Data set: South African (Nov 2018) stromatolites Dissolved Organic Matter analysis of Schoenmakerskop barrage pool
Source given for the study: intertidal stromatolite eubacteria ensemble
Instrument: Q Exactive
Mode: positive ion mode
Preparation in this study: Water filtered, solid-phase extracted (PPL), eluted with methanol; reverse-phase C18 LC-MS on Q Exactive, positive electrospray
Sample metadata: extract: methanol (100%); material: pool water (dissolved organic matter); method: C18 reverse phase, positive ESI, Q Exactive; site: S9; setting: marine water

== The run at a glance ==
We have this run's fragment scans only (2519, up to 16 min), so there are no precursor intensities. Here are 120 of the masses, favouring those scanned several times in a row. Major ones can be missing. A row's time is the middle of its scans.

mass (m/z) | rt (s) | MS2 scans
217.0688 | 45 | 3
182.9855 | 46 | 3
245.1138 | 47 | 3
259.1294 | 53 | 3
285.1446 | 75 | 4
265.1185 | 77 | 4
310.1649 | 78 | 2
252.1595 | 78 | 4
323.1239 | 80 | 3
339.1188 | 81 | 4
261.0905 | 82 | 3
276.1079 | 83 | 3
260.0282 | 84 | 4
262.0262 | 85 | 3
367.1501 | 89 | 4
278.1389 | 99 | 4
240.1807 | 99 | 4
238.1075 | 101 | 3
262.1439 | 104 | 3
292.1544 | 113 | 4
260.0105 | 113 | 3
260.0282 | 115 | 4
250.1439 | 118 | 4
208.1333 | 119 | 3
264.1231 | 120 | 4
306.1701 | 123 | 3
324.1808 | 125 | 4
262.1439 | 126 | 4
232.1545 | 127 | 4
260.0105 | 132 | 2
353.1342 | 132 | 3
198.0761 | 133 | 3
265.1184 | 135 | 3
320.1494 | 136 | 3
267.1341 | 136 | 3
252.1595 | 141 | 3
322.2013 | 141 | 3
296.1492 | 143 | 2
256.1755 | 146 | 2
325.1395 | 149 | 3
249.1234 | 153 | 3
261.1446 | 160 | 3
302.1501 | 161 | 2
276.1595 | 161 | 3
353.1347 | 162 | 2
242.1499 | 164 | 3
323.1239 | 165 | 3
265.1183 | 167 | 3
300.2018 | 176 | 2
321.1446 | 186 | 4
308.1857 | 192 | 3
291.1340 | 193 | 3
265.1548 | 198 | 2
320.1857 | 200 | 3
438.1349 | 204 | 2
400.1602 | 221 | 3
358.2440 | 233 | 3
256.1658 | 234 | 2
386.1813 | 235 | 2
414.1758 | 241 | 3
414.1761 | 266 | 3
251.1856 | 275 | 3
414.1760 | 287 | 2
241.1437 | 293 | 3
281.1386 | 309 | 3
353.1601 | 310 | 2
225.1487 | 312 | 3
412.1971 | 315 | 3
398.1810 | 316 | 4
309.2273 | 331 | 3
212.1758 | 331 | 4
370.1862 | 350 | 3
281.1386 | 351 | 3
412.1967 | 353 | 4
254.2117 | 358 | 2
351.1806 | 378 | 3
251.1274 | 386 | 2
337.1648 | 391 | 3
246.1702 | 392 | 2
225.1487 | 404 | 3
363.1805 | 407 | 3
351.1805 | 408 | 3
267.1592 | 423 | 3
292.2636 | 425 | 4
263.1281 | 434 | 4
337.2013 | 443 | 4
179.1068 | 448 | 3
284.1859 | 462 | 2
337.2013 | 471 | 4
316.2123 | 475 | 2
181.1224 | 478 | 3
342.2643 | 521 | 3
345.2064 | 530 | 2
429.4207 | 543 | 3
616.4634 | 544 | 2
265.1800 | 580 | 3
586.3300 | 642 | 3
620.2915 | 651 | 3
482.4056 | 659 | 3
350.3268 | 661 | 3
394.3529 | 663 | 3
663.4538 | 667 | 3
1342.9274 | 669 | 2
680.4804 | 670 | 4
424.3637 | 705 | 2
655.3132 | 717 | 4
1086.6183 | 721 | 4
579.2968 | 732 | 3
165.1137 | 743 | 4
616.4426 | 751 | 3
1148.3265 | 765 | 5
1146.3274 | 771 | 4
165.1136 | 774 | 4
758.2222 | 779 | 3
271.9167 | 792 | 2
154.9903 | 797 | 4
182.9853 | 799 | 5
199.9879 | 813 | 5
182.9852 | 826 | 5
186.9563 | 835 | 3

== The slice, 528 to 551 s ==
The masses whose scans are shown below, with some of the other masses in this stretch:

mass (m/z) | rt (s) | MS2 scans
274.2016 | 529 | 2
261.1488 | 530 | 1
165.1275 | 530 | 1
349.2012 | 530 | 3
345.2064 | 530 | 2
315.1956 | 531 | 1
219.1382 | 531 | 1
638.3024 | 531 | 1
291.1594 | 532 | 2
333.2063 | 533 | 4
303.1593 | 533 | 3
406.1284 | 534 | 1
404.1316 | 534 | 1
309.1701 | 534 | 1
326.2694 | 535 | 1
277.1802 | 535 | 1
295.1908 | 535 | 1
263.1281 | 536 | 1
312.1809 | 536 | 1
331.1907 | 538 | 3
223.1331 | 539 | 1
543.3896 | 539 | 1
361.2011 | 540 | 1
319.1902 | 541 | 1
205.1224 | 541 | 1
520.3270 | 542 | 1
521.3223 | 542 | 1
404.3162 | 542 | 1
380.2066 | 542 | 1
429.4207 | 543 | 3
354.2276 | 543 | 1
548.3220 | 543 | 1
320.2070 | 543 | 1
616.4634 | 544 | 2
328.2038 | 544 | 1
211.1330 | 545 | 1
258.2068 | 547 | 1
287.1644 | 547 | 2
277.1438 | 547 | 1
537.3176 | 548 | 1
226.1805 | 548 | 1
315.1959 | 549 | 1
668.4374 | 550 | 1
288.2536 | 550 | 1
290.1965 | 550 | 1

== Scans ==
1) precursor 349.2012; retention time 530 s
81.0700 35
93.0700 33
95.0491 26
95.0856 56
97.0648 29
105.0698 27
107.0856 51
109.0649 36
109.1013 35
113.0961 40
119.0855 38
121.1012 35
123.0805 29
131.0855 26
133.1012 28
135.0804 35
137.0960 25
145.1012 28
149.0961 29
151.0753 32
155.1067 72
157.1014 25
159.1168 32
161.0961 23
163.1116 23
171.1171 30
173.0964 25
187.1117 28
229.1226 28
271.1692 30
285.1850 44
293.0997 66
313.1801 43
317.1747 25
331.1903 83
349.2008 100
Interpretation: Ion C20H29O5+, likely [M+H]+ of C20H28O5; structure open. Confidence 0.83.
Peak formulas, by exact mass:
- m/z 349.2008 precursor
- m/z 331.1903 C20H27O4+ (H2O lost)
- m/z 317.1747 C19H25O4+ (CH4O lost)
- m/z 313.1801 C20H25O3+ (2 H2O lost)
- m/z 285.1850 C19H25O2+ (CH2O2 + H2O lost)
- m/z 271.1692 C18H23O2+ (C2H6O3 lost)
- m/z 229.1226 C15H17O2+
- m/z 187.1117 C13H15O+
- m/z 173.0964 C12H13O+
- m/z 171.1171 C13H15+
- m/z 163.1116 C11H15O+
- m/z 161.0961 C11H13O+
- m/z 159.1168 C12H15+
- m/z 157.1014 C12H13+
- m/z 155.1067 C9H15O2+
- m/z 151.0753 C9H11O2+
- m/z 149.0961 C10H13O+
- m/z 145.1012 C11H13+
- m/z 137.0960 C9H13O+
- m/z 135.0804 C9H11O+
- m/z 133.1012 C10H13+
- m/z 131.0855 C10H11+
- m/z 123.0805 C8H11O+
- m/z 121.1012 C9H13+
- m/z 119.0855 C9H11+
- m/z 113.0961 C7H13O+
- m/z 109.1013 C8H13+
- m/z 109.0649 C7H9O+
- m/z 107.0856 C8H11+
- m/z 105.0698 C8H9+
- m/z 97.0648 C6H9O+
- m/z 95.0856 C7H11+
- m/z 95.0491 C6H7O+
- m/z 93.0700 C7H9+
- m/z 81.0700 C6H9+

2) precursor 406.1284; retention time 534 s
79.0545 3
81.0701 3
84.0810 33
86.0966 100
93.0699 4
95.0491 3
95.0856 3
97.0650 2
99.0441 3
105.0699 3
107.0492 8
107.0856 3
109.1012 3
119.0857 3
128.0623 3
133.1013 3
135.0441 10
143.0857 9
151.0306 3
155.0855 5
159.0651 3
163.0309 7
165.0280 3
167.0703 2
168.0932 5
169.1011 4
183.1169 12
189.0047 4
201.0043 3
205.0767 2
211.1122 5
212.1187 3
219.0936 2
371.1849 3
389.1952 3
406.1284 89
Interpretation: Tentative formulas, best first: C15H24N3O8S+ 0.19. Low-mass fragments fit 155.0855 C12H11+, 143.0857 C11H11+, 107.0492 C7H7O+, 86.0966 C5H12N+, 84.0810 C5H10N+. Commonly read as 86.0966 (leucine or isoleucine immonium), 84.0810 (lysine or pipecolate immonium), though other structures fit.

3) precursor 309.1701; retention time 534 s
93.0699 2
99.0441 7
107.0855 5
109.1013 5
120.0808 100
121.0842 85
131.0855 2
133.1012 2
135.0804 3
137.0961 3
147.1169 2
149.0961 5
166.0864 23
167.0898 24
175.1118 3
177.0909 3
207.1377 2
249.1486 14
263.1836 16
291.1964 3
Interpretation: Mass differences fit C2H4O2 to 249.1486. Low-mass fragments fit 149.0961 C10H13O+, 120.0808 C8H10N+, 99.0441 C5H7O2+. Commonly read as 120.0808 (phenylalanine immonium), though other structures fit.

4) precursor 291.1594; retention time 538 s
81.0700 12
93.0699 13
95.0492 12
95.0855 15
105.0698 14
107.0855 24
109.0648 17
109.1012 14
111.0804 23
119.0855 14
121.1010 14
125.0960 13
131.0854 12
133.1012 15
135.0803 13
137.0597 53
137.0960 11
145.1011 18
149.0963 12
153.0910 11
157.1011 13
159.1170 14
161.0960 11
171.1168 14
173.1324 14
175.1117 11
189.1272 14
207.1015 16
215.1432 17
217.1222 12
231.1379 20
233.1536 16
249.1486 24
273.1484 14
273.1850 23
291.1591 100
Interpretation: The ion is C17H23O4+. Confidence 1.00.
Peak formulas, by exact mass:
- m/z 291.1591 precursor
- m/z 273.1484 C17H21O3+ (H2O lost)
- m/z 249.1486 C15H21O3+ (C2H2O lost)
- m/z 233.1536 C15H21O2+ (C2H2O2 lost)
- m/z 231.1379 C15H19O2+ (C2H4O2 lost)
- m/z 217.1222 C14H17O2+ (C3H6O2 lost)
- m/z 215.1432 C15H19O+ (C2H4O3 lost)
- m/z 207.1015 C12H15O3+ (C5H8O lost)
- m/z 189.1272 C13H17O+
- m/z 175.1117 C12H15O+
- m/z 173.1324 C13H17+
- m/z 171.1168 C13H15+
- m/z 161.0960 C11H13O+
- m/z 159.1170 C12H15+
- m/z 157.1011 C12H13+
- m/z 153.0910 C9H13O2+
- m/z 149.0963 C10H13O+
- m/z 145.1011 C11H13+
- m/z 137.0960 C9H13O+
- m/z 137.0597 C8H9O2+
- m/z 135.0803 C9H11O+
- m/z 133.1012 C10H13+
- m/z 131.0854 C10H11+
- m/z 125.0960 C8H13O+
- m/z 121.1010 C9H13+
- m/z 119.0855 C9H11+
- m/z 111.0804 C7H11O+
- m/z 109.1012 C8H13+
- m/z 109.0648 C7H9O+
- m/z 107.0855 C8H11+
- m/z 105.0698 C8H9+
- m/z 95.0855 C7H11+
- m/z 95.0492 C6H7O+
- m/z 93.0699 C7H9+
- m/z 81.0700 C6H9+

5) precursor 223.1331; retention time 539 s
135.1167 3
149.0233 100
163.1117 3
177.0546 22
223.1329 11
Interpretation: The ion is C13H19O3+. This ion alone may not settle the call. Some main peaks are unassigned, so the spectrum may be mixed.

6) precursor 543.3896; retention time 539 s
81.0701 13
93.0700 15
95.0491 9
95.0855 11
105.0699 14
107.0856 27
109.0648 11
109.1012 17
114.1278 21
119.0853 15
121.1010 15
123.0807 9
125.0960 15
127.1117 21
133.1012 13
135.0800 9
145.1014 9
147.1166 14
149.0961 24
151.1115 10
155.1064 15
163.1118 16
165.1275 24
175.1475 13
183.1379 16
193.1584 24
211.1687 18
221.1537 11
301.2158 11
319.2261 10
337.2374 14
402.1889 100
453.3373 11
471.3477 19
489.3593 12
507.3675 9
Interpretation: Ion C30H55O8+, likely [M+H]+ of C30H54O8; structure open. A better scan would help confirm this. Confidence 0.86.
Peak formulas, by exact mass:
- m/z 507.3675 C30H51O6+ (2 H2O lost)
- m/z 471.3477 C30H47O4+
- m/z 453.3373 C30H45O3+
- m/z 337.2374 C20H33O4+
- m/z 221.1537 C14H21O2+
- m/z 211.1687 C13H23O2+
- m/z 193.1584 C13H21O+
- m/z 183.1379 C11H19O2+
- m/z 175.1475 C13H19+
- m/z 165.1275 C11H17O+
- m/z 163.1118 C11H15O+
- m/z 155.1064 C9H15O2+
- m/z 151.1115 C10H15O+
- m/z 149.0961 C10H13O+
- m/z 147.1166 C11H15+
- m/z 145.1014 C11H13+
- m/z 135.0800 C9H11O+
- m/z 133.1012 C10H13+
- m/z 127.1117 C8H15O+
- m/z 125.0960 C8H13O+
- m/z 123.0807 C8H11O+
- m/z 121.1010 C9H13+
- m/z 119.0853 C9H11+
- m/z 109.1012 C8H13+
- m/z 109.0648 C7H9O+
- m/z 107.0856 C8H11+
- m/z 105.0699 C8H9+
- m/z 95.0855 C7H11+
- m/z 95.0491 C6H7O+
- m/z 93.0700 C7H9+
- m/z 81.0701 C6H9+

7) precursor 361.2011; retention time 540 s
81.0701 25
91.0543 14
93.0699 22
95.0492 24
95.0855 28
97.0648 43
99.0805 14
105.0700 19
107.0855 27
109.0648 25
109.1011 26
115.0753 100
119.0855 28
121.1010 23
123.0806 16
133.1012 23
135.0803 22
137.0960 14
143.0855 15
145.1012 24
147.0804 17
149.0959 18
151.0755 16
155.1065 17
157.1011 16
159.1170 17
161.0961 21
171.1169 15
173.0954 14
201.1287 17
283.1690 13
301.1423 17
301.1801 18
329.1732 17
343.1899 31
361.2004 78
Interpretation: The ion is C21H29O5+. Confidence 0.99.
Peak formulas, by exact mass:
- m/z 361.2004 precursor
- m/z 343.1899 C21H27O4+ (H2O lost)
- m/z 301.1801 C19H25O3+ (C2H4O2 lost)
- m/z 283.1690 C19H23O2+ (C2H6O3 lost)
- m/z 173.0954 C12H13O+
- m/z 171.1169 C13H15+
- m/z 161.0961 C11H13O+
- m/z 159.1170 C12H15+
- m/z 157.1011 C12H13+
- m/z 155.1065 C9H15O2+
- m/z 151.0755 C9H11O2+
- m/z 149.0959 C10H13O+
- m/z 147.0804 C10H11O+
- m/z 145.1012 C11H13+
- m/z 143.0855 C11H11+
- m/z 137.0960 C9H13O+
- m/z 135.0803 C9H11O+
- m/z 133.1012 C10H13+
- m/z 123.0806 C8H11O+
- m/z 121.1010 C9H13+
- m/z 119.0855 C9H11+
- m/z 115.0753 C6H11O2+
- m/z 109.1011 C8H13+
- m/z 109.0648 C7H9O+
- m/z 107.0855 C8H11+
- m/z 105.0700 C8H9+
- m/z 99.0805 C6H11O+
- m/z 97.0648 C6H9O+
- m/z 95.0855 C7H11+
- m/z 95.0492 C6H7O+
- m/z 93.0699 C7H9+
- m/z 91.0543 C7H7+
- m/z 81.0701 C6H9+

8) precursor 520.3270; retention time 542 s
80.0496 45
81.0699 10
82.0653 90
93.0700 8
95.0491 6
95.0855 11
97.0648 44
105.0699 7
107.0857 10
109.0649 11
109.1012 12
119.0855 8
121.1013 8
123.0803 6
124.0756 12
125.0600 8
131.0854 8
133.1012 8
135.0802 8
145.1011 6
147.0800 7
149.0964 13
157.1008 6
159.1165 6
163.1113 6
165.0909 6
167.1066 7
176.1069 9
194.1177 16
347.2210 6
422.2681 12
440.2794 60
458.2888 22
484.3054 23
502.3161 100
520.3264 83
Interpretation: The ion is C29H46NO7+. Confidence 1.00.
Peak formulas, by exact mass:
- m/z 520.3264 precursor
- m/z 502.3161 C29H44NO6+ (H2O lost)
- m/z 484.3054 C29H42NO5+ (2 H2O lost)
- m/z 458.2888 C27H40NO5+ (C2H6O2 lost)
- m/z 440.2794 C27H38NO4+
- m/z 422.2681 C27H36NO3+
- m/z 347.2210 C21H31O4+
- m/z 194.1177 C11H16NO2+
- m/z 176.1069 C11H14NO+
- m/z 167.1066 C10H15O2+
- m/z 165.0909 C10H13O2+
- m/z 163.1113 C11H15O+
- m/z 159.1165 C12H15+
- m/z 157.1008 C12H13+
- m/z 149.0964 C10H13O+
- m/z 147.0800 C10H11O+
- m/z 145.1011 C11H13+
- m/z 135.0802 C9H11O+
- m/z 133.1012 C10H13+
- m/z 131.0854 C10H11+
- m/z 125.0600 C7H9O2+
- m/z 124.0756 C7H10NO+
- m/z 123.0803 C8H11O+
- m/z 121.1013 C9H13+
- m/z 119.0855 C9H11+
- m/z 109.1012 C8H13+
- m/z 109.0649 C7H9O+
- m/z 107.0857 C8H11+
- m/z 105.0699 C8H9+
- m/z 97.0648 C6H9O+
- m/z 95.0855 C7H11+
- m/z 95.0491 C6H7O+
- m/z 93.0700 C7H9+
- m/z 82.0653 C5H8N+
- m/z 81.0699 C6H9+
- m/z 80.0496 C5H6N+

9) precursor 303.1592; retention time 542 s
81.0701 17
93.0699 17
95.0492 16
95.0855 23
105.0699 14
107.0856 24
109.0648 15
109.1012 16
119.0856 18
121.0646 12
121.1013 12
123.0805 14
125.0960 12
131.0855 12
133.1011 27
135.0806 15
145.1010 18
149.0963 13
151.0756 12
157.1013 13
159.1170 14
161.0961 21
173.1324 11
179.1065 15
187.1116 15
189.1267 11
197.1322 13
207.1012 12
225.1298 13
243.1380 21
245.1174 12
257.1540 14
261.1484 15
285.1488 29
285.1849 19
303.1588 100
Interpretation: The ion is C18H23O4+. Confidence 0.98.
Peak formulas, by exact mass:
- m/z 303.1588 precursor
- m/z 285.1488 C18H21O3+ (H2O lost)
- m/z 261.1484 C16H21O3+ (C2H2O lost)
- m/z 257.1540 C17H21O2+ (CH2O2 lost)
- m/z 245.1174 C15H17O3+ (C3H6O lost)
- m/z 243.1380 C16H19O2+ (C2H4O2 lost)
- m/z 207.1012 C12H15O3+ (C6H8O lost)
- m/z 197.1322 C15H17+
- m/z 189.1267 C13H17O+
- m/z 187.1116 C13H15O+
- m/z 179.1065 C11H15O2+
- m/z 173.1324 C13H17+
- m/z 161.0961 C11H13O+
- m/z 159.1170 C12H15+
- m/z 157.1013 C12H13+
- m/z 151.0756 C9H11O2+
- m/z 149.0963 C10H13O+
- m/z 145.1010 C11H13+
- m/z 135.0806 C9H11O+
- m/z 133.1011 C10H13+
- m/z 131.0855 C10H11+
- m/z 125.0960 C8H13O+
- m/z 123.0805 C8H11O+
- m/z 121.1013 C9H13+
- m/z 121.0646 C8H9O+
- m/z 119.0856 C9H11+
- m/z 109.1012 C8H13+
- m/z 109.0648 C7H9O+
- m/z 107.0856 C8H11+
- m/z 105.0699 C8H9+
- m/z 95.0855 C7H11+
- m/z 95.0492 C6H7O+
- m/z 93.0699 C7H9+
- m/z 81.0701 C6H9+

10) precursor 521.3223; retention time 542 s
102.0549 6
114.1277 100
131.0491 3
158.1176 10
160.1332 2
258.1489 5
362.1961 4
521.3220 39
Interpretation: Tentative formulas, best first: C28H45N2O7+ 0.75. Assuming C28H45N2O7+: fragment formulas: 258.1489 C16H20NO2+, 158.1176 C8H16NO2+, 114.1277 C7H16N+, 102.0549 C4H8NO2+.

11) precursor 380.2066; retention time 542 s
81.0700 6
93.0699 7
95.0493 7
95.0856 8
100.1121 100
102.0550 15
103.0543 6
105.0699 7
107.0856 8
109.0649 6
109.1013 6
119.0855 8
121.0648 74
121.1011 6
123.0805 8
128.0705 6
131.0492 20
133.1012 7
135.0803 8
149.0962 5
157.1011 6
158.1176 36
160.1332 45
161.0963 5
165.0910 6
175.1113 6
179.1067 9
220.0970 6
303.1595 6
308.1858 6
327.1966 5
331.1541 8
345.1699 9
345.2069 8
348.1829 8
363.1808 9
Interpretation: The ion is C20H30NO6+. Confidence 0.96.
Peak formulas, by exact mass:
- m/z 363.1808 C20H27O6+ (NH3 lost)
- m/z 345.1699 C20H25O5+ (H2O + NH3 lost)
- m/z 331.1541 C19H23O5+
- m/z 308.1858 C17H26NO4+ (C3H4O2 lost)
- m/z 303.1595 C18H23O4+ (C2H7NO2 lost)
- m/z 220.0970 C12H14NO3+
- m/z 179.1067 C11H15O2+
- m/z 175.1113 C12H15O+
- m/z 165.0910 C10H13O2+
- m/z 161.0963 C11H13O+
- m/z 160.1332 C8H18NO2+
- m/z 158.1176 C8H16NO2+
- m/z 157.1011 C12H13+
- m/z 149.0962 C10H13O+
- m/z 135.0803 C9H11O+
- m/z 133.1012 C10H13+
- m/z 131.0492 C9H7O+
- m/z 128.0705 C6H10NO2+
- m/z 123.0805 C8H11O+
- m/z 121.1011 C9H13+
- m/z 121.0648 C8H9O+
- m/z 119.0855 C9H11+
- m/z 109.1013 C8H13+
- m/z 109.0649 C7H9O+
- m/z 107.0856 C8H11+
- m/z 105.0699 C8H9+
- m/z 103.0543 C8H7+
- m/z 102.0550 C4H8NO2+
- m/z 100.1121 C6H14N+
- m/z 95.0856 C7H11+
- m/z 95.0493 C6H7O+
- m/z 93.0699 C7H9+
- m/z 81.0700 C6H9+

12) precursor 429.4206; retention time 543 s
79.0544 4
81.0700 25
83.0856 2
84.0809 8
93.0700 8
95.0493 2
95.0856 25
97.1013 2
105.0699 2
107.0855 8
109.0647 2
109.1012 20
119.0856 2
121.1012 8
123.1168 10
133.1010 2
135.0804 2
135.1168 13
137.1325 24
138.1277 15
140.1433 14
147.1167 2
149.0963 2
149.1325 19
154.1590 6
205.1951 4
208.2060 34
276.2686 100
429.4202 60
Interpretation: [M+H]+ of C29H52N2; a weak lead is CC(C)=CCNCCCCN(CC=C(C)C)CC1C(C)=CCC2C(C)(C)CCCC12C or something close to it. Confidence 0.51.
Ranked candidates for C29H52N2 [M+H]+:
- CC(C)=CCNCCCCN(CC=C(C)C)CC1C(C)=CCC2C(C)(C)CCCC12C, p=0.19
- CC(C)=CCCC(C)=CCCC(C)=CCNCCCCNCC=C(C)CCC=C(C)C (in silico), p=0.10
- something else, p=0.71
Peak formulas, by exact mass:
- m/z 429.4202 precursor
- m/z 276.2686 C19H34N+
- m/z 208.2060 C14H26N+
- m/z 154.1590 C10H20N+
- m/z 149.1325 C11H17+
- m/z 140.1433 C9H18N+
- m/z 138.1277 C9H16N+
- m/z 137.1325 C10H17+
- m/z 135.1168 C10H15+
- m/z 123.1168 C9H15+
- m/z 121.1012 C9H13+
- m/z 109.1012 C8H13+
- m/z 107.0855 C8H11+
- m/z 95.0856 C7H11+
- m/z 93.0700 C7H9+
- m/z 84.0809 C5H10N+
- m/z 81.0700 C6H9+

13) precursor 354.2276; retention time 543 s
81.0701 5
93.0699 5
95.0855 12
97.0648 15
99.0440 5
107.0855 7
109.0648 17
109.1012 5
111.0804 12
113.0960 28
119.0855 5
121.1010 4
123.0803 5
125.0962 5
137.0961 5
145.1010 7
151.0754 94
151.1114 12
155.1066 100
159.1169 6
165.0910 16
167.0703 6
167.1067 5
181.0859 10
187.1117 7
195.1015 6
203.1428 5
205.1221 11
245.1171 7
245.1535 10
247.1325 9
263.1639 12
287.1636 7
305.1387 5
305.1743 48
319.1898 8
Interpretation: Ion C19H32NO5+, likely [M+NH4]+ of C19H28O5; structure open. Confidence 0.99.
Peak formulas, by exact mass:
- m/z 319.1898 C19H27O4+ (H2O + NH3 lost)
- m/z 305.1743 C18H25O4+
- m/z 287.1636 C18H23O3+
- m/z 263.1639 C16H23O3+ (C3H9NO2 lost)
- m/z 245.1535 C16H21O2+
- m/z 205.1221 C13H17O2+
- m/z 203.1428 C14H19O+
- m/z 195.1015 C11H15O3+
- m/z 187.1117 C13H15O+
- m/z 181.0859 C10H13O3+
- m/z 167.1067 C10H15O2+
- m/z 167.0703 C9H11O3+
- m/z 165.0910 C10H13O2+
- m/z 159.1169 C12H15+
- m/z 155.1066 C9H15O2+
- m/z 151.1114 C10H15O+
- m/z 151.0754 C9H11O2+
- m/z 145.1010 C11H13+
- m/z 137.0961 C9H13O+
- m/z 125.0962 C8H13O+
- m/z 123.0803 C8H11O+
- m/z 121.1010 C9H13+
- m/z 119.0855 C9H11+
- m/z 113.0960 C7H13O+
- m/z 111.0804 C7H11O+
- m/z 109.1012 C8H13+
- m/z 109.0648 C7H9O+
- m/z 107.0855 C8H11+
- m/z 99.0440 C5H7O2+
- m/z 97.0648 C6H9O+
- m/z 95.0855 C7H11+
- m/z 93.0699 C7H9+
- m/z 81.0701 C6H9+

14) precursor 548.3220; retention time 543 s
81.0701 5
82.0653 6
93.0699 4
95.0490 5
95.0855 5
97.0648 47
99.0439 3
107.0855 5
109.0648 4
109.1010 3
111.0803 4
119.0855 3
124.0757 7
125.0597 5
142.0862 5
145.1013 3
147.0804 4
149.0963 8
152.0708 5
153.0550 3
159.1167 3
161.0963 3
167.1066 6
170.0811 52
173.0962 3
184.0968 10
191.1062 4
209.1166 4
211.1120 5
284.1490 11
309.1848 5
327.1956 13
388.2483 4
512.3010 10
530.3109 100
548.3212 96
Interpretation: The ion is C30H46NO8+. Confidence 0.98.
Peak formulas, by exact mass:
- m/z 548.3212 precursor
- m/z 530.3109 C30H44NO7+ (H2O lost)
- m/z 512.3010 C30H42NO6+ (2 H2O lost)
- m/z 327.1956 C21H27O3+
- m/z 309.1848 C21H25O2+
- m/z 284.1490 C14H22NO5+
- m/z 211.1120 C15H15O+
- m/z 184.0968 C9H14NO3+
- m/z 170.0811 C8H12NO3+
- m/z 167.1066 C10H15O2+
- m/z 152.0708 C8H10NO2+
- m/z 149.0963 C10H13O+
- m/z 142.0862 C7H12NO2+
- m/z 125.0597 C7H9O2+
- m/z 124.0757 C7H10NO+
- m/z 111.0803 C7H11O+
- m/z 109.0648 C7H9O+
- m/z 107.0855 C8H11+
- m/z 97.0648 C6H9O+
- m/z 95.0855 C7H11+
- m/z 95.0490 C6H7O+
- m/z 82.0653 C5H8N+
- m/z 81.0701 C6H9+

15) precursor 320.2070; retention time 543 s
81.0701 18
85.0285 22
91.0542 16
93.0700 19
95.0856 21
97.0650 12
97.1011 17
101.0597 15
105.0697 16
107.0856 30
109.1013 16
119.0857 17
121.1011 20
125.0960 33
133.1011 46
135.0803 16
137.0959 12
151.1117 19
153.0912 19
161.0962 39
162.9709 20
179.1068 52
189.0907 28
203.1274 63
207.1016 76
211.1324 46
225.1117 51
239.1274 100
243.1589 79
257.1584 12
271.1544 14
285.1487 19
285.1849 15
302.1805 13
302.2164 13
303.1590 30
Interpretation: Ion C15H30NO6+, likely [M+NH4]+ of C15H26O6; structure open. Confidence 0.96.
Peak formulas, by exact mass:
- m/z 271.1544 C14H23O5+
- m/z 243.1589 C13H23O4+ (C2H7NO2 lost)
- m/z 239.1274 C13H19O4+
- m/z 225.1117 C12H17O4+
- m/z 211.1324 C12H19O3+
- m/z 207.1016 C12H15O3+
- m/z 203.1274 C10H19O4+
- m/z 189.0907 C12H13O2+
- m/z 161.0962 C11H13O+
- m/z 153.0912 C9H13O2+
- m/z 151.1117 C10H15O+
- m/z 137.0959 C9H13O+
- m/z 135.0803 C9H11O+
- m/z 133.1011 C10H13+
- m/z 125.0960 C8H13O+
- m/z 121.1011 C9H13+
- m/z 119.0857 C9H11+
- m/z 109.1013 C8H13+
- m/z 107.0856 C8H11+
- m/z 105.0697 C8H9+
- m/z 101.0597 C5H9O2+
- m/z 97.1011 C7H13+
- m/z 97.0650 C6H9O+
- m/z 95.0856 C7H11+
- m/z 93.0700 C7H9+
- m/z 91.0542 C7H7+
- m/z 85.0285 C4H5O2+
- m/z 81.0701 C6H9+

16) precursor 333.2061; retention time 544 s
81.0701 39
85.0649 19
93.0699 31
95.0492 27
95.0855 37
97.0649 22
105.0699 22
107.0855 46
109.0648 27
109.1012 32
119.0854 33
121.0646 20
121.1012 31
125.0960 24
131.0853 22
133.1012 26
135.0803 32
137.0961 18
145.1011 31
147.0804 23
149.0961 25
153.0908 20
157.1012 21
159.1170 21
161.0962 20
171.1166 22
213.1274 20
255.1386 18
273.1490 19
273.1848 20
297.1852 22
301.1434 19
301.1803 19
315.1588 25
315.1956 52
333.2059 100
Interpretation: The ion is C20H29O4+. Confidence 1.00.
Peak formulas, by exact mass:
- m/z 333.2059 precursor
- m/z 315.1956 C20H27O3+ (H2O lost)
- m/z 301.1803 C19H25O3+ (CH4O lost)
- m/z 297.1852 C20H25O2+ (2 H2O lost)
- m/z 273.1848 C18H25O2+ (C2H4O2 lost)
- m/z 273.1490 C17H21O3+ (C3H8O lost)
- m/z 255.1386 C17H19O2+
- m/z 213.1274 C15H17O+
- m/z 171.1166 C13H15+
- m/z 161.0962 C11H13O+
- m/z 159.1170 C12H15+
- m/z 157.1012 C12H13+
- m/z 153.0908 C9H13O2+
- m/z 149.0961 C10H13O+
- m/z 147.0804 C10H11O+
- m/z 145.1011 C11H13+
- m/z 137.0961 C9H13O+
- m/z 135.0803 C9H11O+
- m/z 133.1012 C10H13+
- m/z 131.0853 C10H11+
- m/z 125.0960 C8H13O+
- m/z 121.1012 C9H13+
- m/z 121.0646 C8H9O+
- m/z 119.0854 C9H11+
- m/z 109.1012 C8H13+
- m/z 109.0648 C7H9O+
- m/z 107.0855 C8H11+
- m/z 105.0699 C8H9+
- m/z 97.0649 C6H9O+
- m/z 95.0855 C7H11+
- m/z 95.0492 C6H7O+
- m/z 93.0699 C7H9+
- m/z 85.0649 C5H9O+
- m/z 81.0701 C6H9+

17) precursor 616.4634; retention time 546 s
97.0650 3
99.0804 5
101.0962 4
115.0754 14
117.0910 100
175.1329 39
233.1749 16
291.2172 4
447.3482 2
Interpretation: [M+NH4]+ of C30H62O11: PPG (10), CC(O)COC(C)COC(C)COC(C)COC(C)COC(C)COC(C)COC(C)COC(C)COC(C)CO, or an isomer much like it. Confidence 0.95. Likely class: Organooxygen compounds.
Ranked candidates for C30H62O11 [M+NH4]+:
- PPG (10), CC(O)COC(C)COC(C)COC(C)COC(C)COC(C)COC(C)COC(C)COC(C)COC(C)CO, p=0.48
- CC(O)COC(C)COC(C)COC(C)COC(C)COCC(C)OCC(C)OCC(C)OCC(C)OCC(C)O, p=0.10
- something else, p=0.42
Peak formulas, by exact mass:
- m/z 233.1749 C12H25O4+
- m/z 175.1329 C9H19O3+
- m/z 117.0910 C6H13O2+
- m/z 115.0754 C6H11O2+
- m/z 99.0804 C6H11O+

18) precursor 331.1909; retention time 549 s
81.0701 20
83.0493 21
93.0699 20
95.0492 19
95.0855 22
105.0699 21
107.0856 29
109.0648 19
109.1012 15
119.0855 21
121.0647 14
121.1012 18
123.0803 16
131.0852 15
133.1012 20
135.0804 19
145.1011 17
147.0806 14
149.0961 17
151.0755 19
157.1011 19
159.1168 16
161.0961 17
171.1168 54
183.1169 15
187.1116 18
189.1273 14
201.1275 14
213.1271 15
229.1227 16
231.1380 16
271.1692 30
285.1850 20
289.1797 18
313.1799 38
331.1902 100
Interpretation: The ion is C20H27O4+. Confidence 1.00.
Peak formulas, by exact mass:
- m/z 331.1902 precursor
- m/z 313.1799 C20H25O3+ (H2O lost)
- m/z 289.1797 C18H25O3+ (C2H2O lost)
- m/z 285.1850 C19H25O2+ (CH2O2 lost)
- m/z 271.1692 C18H23O2+ (C2H4O2 lost)
- m/z 231.1380 C15H19O2+
- m/z 229.1227 C15H17O2+
- m/z 213.1271 C15H17O+
- m/z 201.1275 C14H17O+
- m/z 189.1273 C13H17O+
- m/z 187.1116 C13H15O+
- m/z 183.1169 C14H15+
- m/z 171.1168 C13H15+
- m/z 161.0961 C11H13O+
- m/z 159.1168 C12H15+
- m/z 157.1011 C12H13+
- m/z 151.0755 C9H11O2+
- m/z 149.0961 C10H13O+
- m/z 147.0806 C10H11O+
- m/z 145.1011 C11H13+
- m/z 135.0804 C9H11O+
- m/z 133.1012 C10H13+
- m/z 131.0852 C10H11+
- m/z 123.0803 C8H11O+
- m/z 121.1012 C9H13+
- m/z 121.0647 C8H9O+
- m/z 119.0855 C9H11+
- m/z 109.1012 C8H13+
- m/z 109.0648 C7H9O+
- m/z 107.0856 C8H11+
- m/z 105.0699 C8H9+
- m/z 95.0855 C7H11+
- m/z 95.0492 C6H7O+
- m/z 93.0699 C7H9+
- m/z 83.0493 C5H7O+
- m/z 81.0701 C6H9+

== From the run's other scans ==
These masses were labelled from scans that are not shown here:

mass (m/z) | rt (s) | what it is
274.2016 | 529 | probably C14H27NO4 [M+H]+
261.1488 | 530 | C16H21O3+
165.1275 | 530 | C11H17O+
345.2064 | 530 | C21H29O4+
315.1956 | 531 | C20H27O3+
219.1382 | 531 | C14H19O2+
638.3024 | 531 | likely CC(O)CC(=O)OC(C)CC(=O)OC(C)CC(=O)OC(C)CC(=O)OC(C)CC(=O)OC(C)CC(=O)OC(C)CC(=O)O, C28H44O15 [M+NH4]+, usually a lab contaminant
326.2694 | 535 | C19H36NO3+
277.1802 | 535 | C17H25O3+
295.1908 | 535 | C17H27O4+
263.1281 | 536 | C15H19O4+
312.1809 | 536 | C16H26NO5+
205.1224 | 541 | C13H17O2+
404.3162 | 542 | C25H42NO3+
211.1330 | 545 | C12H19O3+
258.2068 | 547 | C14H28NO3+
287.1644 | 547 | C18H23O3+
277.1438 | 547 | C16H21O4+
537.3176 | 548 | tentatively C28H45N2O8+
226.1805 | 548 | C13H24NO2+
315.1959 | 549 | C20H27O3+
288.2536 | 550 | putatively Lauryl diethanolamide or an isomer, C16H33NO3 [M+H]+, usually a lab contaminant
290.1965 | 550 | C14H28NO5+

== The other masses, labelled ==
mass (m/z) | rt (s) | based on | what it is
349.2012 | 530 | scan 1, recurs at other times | probably C20H28O5 [M+H]+ (perhaps background, or a peak's tail)
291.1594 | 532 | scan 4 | C17H23O4+
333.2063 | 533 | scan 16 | C20H29O4+
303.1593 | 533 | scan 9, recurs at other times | C18H23O4+ (perhaps background, or a peak's tail)
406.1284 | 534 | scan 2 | unknown
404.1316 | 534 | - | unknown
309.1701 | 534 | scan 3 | unknown
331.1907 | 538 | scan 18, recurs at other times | C20H27O4+ (perhaps background, or a peak's tail)
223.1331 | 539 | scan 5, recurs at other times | probably C13H19O3+ (the spectrum may be mixed) (perhaps background, or a peak's tail)
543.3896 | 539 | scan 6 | probably C30H54O8 [M+H]+
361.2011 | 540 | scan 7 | C21H29O5+
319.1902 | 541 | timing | probably [M+H-H2O]+ of the molecule that gives 354.2276 (C19H28O5)
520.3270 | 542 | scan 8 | C29H46NO7+
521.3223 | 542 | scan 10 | unknown
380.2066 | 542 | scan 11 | C20H30NO6+
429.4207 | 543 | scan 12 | tentatively CC(C)=CCNCCCCN(CC=C(C)C)CC1C(C)=CCC2C(C)(C)CCCC12C or an isomer, C29H52N2 [M+H]+
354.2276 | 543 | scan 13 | probably C19H28O5 [M+NH4]+
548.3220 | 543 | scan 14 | C30H46NO8+
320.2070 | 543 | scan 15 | probably C15H26O6 [M+NH4]+
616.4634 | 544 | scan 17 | PPG (10) or an isomer, C30H62O11 [M+NH4]+, usually a lab contaminant
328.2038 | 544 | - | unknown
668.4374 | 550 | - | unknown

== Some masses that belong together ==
- At 543 s, 2 masses probably come from one molecule, C19H28O5: 354.2276 [M+NH4]+ and 319.1902 [M+H-H2O]+.